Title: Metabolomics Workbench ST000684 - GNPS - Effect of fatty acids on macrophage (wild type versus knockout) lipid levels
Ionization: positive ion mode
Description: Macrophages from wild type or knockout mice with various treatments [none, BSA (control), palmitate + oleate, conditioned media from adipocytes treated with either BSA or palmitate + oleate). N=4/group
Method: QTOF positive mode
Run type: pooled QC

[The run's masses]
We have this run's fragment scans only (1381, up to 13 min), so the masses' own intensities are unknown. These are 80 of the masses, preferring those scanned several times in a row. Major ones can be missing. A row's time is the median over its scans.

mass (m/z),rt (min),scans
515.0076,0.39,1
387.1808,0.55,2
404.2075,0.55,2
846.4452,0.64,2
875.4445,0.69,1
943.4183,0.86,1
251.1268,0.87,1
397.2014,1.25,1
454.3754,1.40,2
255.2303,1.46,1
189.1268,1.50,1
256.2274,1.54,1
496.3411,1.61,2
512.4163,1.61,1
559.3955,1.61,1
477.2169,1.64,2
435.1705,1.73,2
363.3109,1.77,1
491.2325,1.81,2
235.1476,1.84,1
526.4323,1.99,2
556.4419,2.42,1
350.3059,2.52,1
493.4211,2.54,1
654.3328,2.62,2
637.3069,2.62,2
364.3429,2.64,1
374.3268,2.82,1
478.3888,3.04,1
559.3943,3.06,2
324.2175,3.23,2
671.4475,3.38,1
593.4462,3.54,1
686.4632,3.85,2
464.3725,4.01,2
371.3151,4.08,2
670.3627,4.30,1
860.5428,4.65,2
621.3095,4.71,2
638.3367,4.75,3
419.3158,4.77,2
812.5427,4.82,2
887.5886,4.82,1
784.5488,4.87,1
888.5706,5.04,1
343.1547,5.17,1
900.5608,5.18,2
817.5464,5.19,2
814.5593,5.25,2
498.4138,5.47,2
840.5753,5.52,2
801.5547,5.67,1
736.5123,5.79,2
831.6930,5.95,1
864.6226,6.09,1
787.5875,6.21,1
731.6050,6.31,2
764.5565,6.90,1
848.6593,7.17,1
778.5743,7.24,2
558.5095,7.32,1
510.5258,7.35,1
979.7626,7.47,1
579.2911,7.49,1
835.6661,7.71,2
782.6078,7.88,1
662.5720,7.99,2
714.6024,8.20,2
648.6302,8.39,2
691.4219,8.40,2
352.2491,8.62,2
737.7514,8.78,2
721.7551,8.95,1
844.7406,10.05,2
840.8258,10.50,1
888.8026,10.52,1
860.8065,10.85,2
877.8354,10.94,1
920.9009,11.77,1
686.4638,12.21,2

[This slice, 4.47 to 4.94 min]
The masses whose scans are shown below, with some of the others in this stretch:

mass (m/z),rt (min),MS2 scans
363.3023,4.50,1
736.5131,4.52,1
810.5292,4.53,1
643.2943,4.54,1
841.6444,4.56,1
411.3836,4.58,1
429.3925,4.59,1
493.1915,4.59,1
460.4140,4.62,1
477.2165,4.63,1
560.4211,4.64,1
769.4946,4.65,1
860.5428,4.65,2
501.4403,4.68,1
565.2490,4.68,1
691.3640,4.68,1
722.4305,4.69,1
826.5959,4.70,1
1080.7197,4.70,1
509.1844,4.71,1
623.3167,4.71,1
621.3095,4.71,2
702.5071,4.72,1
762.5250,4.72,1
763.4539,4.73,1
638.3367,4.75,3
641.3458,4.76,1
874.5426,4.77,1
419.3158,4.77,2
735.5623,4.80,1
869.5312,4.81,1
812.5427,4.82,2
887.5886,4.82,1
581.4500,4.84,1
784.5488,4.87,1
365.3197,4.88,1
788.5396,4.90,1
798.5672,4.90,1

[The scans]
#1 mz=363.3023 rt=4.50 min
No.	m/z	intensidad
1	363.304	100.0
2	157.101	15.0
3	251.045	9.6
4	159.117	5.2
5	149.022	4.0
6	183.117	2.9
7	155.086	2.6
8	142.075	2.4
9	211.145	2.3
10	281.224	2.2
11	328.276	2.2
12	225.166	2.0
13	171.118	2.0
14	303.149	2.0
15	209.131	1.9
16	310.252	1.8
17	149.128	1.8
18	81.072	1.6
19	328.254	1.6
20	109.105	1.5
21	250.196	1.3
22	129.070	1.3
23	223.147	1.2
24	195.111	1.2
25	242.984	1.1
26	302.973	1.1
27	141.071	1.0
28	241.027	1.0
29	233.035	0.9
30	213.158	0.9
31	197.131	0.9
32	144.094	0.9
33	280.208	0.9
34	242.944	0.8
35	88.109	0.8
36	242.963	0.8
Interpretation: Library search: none. No confident formula. Low-mass fragments fit 159.117 C12H15+, 157.101 C12H13+, 155.086 C12H11+, 149.128 C6H17N2O2+, 129.070 C10H9+.

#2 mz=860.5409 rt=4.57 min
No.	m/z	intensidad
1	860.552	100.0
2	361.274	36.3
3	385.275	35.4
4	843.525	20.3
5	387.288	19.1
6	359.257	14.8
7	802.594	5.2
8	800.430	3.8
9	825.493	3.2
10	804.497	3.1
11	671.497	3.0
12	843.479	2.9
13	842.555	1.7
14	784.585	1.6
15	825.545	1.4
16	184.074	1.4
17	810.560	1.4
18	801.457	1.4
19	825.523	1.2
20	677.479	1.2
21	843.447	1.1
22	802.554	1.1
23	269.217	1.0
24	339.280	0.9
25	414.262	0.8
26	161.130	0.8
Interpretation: Likely formula C48H75O10P ([M+NH4]+, ion C48H79NO10P+). Confidence 0.88.
Annotated peaks:
- m/z 359.257 C23H35O3+
- m/z 361.274 C23H37O3+
- m/z 385.275 C25H37O3+
- m/z 387.288 C25H39O3+
- m/z 860.552 C48H79NO10P+ (precursor)

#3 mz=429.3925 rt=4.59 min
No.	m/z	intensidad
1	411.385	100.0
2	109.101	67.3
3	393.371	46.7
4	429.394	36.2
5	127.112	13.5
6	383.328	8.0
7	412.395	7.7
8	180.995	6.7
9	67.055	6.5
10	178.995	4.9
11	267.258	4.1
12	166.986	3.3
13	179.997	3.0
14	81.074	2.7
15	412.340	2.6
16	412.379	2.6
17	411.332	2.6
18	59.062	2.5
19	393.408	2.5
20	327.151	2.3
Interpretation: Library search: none. Tentative formulas, best first: C26H53O4+, score 0.91. Top candidate: [M+H]+ of C26H52O4. Assuming C26H53O4+: fragments: 411.385 C26H51O3+, 393.371 C26H49O2+, 127.112 C8H15O+, 109.101 C8H13+. Neutral losses: 2 H2O to 393.371.

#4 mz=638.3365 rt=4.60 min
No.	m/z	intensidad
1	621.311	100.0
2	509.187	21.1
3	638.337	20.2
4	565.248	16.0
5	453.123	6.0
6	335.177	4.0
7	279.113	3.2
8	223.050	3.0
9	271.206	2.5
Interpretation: Tentative composition C33H54NO7P2+. Confidence 0.59.
Structure candidates for C33H50O7P2 [M+NH4]+, most likely first:
- 0.39 CC(C)(C)c1ccc(OP2OCC3(CO2)COP(=O)(Oc2ccc(C(C)(C)C)cc2C(C)(C)C)OC3)c(C(C)(C)C)c1
- 0.61 other
Annotated peaks:
- m/z 453.123 C21H27O7P2+
- m/z 509.187 C25H35O7P2+
- m/z 565.248 C29H43O7P2+ (C4H11N lost)
- m/z 621.311 C33H51O7P2+ (NH3 lost)
- m/z 638.337 C33H54NO7P2+ (precursor)

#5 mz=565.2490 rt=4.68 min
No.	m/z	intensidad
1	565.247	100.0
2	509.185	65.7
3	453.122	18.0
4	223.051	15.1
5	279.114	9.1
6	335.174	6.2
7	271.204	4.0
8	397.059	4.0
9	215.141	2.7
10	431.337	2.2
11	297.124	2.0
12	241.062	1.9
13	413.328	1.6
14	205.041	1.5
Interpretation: Tentative composition C29H43O7P2+. Confidence 0.58.
Annotated peaks:
- m/z 271.204 C19H27O+
- m/z 279.114 C15H20O3P+
- m/z 335.174 C12H33O6P2+
- m/z 397.059 C17H19O7P2+
- m/z 453.122 C21H27O7P2+
- m/z 509.185 C25H35O7P2+ (C4H8 lost)
- m/z 565.247 C29H43O7P2+ (precursor)

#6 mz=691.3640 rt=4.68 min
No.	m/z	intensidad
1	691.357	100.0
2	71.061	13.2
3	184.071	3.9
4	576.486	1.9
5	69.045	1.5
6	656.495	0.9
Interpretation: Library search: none. No confident formula. Low-mass fragments fit 71.061 C3H7N2+, 69.045 C3H5N2+.

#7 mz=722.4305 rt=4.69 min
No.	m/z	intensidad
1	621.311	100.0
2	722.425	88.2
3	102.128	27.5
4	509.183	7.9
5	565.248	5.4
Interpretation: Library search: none. Tentative formulas, best first: C35H64NO14+, score 0.13. Low-mass fragments fit 102.128 C6H16N+.

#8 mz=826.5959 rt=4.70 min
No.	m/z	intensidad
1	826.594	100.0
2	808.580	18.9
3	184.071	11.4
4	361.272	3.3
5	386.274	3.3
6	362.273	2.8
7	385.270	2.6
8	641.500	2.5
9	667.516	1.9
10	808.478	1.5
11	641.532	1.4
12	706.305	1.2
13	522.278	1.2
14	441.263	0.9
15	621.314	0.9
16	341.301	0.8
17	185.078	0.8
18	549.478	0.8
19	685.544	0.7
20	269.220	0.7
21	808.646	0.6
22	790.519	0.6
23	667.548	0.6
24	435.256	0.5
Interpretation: Likely the lipid PC 38:4;O (C46H84NO9P, [M+H]+). Confidence 0.73.
Annotated peaks:
- m/z 361.272 C23H37O3+
- m/z 385.270 C18H42O6P+
- m/z 808.580 C46H83NO8P+ (H2O lost)
- m/z 826.594 C46H85NO9P+ (precursor)

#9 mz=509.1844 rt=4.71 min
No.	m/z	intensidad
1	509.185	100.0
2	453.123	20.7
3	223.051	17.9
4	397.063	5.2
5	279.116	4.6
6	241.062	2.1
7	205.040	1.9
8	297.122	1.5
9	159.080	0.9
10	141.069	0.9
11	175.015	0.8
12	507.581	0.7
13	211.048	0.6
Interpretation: Reads as metal adduct ion. Confidence 0.66.

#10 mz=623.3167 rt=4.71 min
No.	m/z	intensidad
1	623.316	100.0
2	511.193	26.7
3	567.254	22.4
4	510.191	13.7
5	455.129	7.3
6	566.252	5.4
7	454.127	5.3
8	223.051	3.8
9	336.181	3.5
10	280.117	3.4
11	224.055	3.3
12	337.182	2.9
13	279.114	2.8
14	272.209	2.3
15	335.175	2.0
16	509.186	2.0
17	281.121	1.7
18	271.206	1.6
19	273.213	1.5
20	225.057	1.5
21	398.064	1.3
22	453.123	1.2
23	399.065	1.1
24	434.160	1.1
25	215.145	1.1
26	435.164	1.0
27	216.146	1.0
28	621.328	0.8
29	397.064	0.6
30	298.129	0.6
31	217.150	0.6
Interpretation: Tentative composition C33H51O7P2+. What was isolated is the M+2 isotope of that ion.

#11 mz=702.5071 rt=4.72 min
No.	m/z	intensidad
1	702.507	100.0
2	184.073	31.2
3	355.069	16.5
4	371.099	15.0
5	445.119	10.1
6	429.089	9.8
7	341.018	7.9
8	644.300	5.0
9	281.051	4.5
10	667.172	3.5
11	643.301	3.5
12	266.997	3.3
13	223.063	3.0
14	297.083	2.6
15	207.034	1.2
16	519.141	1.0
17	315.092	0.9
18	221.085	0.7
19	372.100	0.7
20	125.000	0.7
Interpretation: Level 3: PC 30:2 | C38H72NO8P | [M+H]+.
Annotated peaks:
- m/z 184.073 C5H15NO4P+
- m/z 702.507 C38H73NO8P+ (precursor)

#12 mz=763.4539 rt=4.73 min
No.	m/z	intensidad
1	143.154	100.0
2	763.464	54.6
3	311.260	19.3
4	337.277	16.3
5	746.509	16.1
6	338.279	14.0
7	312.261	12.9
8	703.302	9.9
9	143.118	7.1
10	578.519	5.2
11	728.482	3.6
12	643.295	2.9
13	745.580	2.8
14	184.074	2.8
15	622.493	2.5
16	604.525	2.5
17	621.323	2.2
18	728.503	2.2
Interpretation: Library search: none. No confident formula. Low-mass fragments fit 143.154 C8H19N2+, 143.118 C7H15N2O+.

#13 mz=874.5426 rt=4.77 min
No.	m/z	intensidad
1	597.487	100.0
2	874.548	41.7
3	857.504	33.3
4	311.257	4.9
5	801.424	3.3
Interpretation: Likely formula C45H77O13P ([M+NH4]+, ion C45H81NO13P+). Confidence 0.97.
Annotated peaks:
- m/z 311.257 C19H35O3+
- m/z 874.548 C45H81NO13P+ (precursor)

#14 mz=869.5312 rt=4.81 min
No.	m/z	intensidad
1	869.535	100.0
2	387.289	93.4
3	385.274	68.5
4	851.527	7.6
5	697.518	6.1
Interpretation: Tentative composition C50H78O10P+.
Annotated peaks:
- m/z 385.274 C25H37O3+
- m/z 387.289 C25H39O3+
- m/z 851.527 C50H76O9P+ (H2O lost)
- m/z 869.535 C50H78O10P+ (precursor)

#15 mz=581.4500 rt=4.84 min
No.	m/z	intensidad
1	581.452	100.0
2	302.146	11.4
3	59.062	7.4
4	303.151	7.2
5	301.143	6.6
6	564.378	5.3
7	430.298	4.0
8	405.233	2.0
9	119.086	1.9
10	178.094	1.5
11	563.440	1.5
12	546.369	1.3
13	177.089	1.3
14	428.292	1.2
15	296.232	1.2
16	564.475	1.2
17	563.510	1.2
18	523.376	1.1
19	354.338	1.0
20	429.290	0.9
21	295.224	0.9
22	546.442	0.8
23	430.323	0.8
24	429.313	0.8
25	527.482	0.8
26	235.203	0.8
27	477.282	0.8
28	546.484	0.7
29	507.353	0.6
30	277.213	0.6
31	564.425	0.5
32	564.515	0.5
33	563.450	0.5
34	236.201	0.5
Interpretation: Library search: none. No confident formula. Neutral losses: H2O to 563.440. Low-mass fragments fit 119.086 C9H11+.

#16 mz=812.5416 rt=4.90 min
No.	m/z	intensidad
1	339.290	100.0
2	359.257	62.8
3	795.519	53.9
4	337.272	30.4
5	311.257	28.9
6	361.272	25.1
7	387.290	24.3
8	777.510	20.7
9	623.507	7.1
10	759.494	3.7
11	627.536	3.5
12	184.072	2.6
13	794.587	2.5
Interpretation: Tentative composition C44H79NO10P+.
Annotated peaks:
- m/z 311.257 C19H35O3+
- m/z 337.272 C21H37O3+
- m/z 339.290 C21H39O3+
- m/z 359.257 C23H35O3+
- m/z 361.272 C23H37O3+
- m/z 387.290 C25H39O3+
- m/z 777.510 C44H74O9P+ (H2O + NH3 lost)
- m/z 795.519 C44H76O10P+ (NH3 lost)

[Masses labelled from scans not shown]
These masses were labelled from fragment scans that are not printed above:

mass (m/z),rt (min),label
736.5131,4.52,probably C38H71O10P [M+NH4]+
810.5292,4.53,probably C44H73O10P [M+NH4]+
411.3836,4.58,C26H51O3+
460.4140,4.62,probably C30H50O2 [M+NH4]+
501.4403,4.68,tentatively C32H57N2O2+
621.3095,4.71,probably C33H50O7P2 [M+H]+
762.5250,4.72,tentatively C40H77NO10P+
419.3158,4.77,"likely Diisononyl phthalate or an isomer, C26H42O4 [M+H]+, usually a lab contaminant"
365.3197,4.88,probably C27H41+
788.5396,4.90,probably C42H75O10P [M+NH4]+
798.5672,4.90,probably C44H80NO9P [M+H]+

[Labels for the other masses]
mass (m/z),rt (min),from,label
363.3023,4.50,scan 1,unlabelled
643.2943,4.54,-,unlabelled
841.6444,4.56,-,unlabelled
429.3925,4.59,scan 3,unlabelled
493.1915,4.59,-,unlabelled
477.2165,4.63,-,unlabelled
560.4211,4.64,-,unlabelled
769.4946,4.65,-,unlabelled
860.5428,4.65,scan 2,probably C48H75O10P [M+NH4]+
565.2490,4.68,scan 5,tentatively C29H43O7P2+
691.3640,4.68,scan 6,unlabelled
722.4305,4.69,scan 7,unlabelled
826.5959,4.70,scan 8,"likely PC 38:4;O, C46H84NO9P [M+H]+"
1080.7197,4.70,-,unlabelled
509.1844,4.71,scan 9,probably a metal adduct ion
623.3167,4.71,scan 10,perhaps an isotope peak of C33H51O7P2+
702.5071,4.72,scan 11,"PC 30:2, C38H72NO8P [M+H]+"
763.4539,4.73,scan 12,unlabelled
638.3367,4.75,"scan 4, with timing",probably [M+NH4]+ of the molecule that gives 621.3095 (C33H50O7P2)
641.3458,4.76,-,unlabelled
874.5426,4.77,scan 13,probably C45H77O13P [M+NH4]+
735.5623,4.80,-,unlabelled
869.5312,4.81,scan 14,tentatively C50H78O10P+
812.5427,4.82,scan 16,tentatively C44H79NO10P+
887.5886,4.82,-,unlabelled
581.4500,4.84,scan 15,unlabelled
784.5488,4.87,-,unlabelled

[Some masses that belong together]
- At 4.71 min, 2 masses probably come from one molecule, C33H50O7P2: 621.3095 [M+H]+ and 638.3367 [M+NH4]+.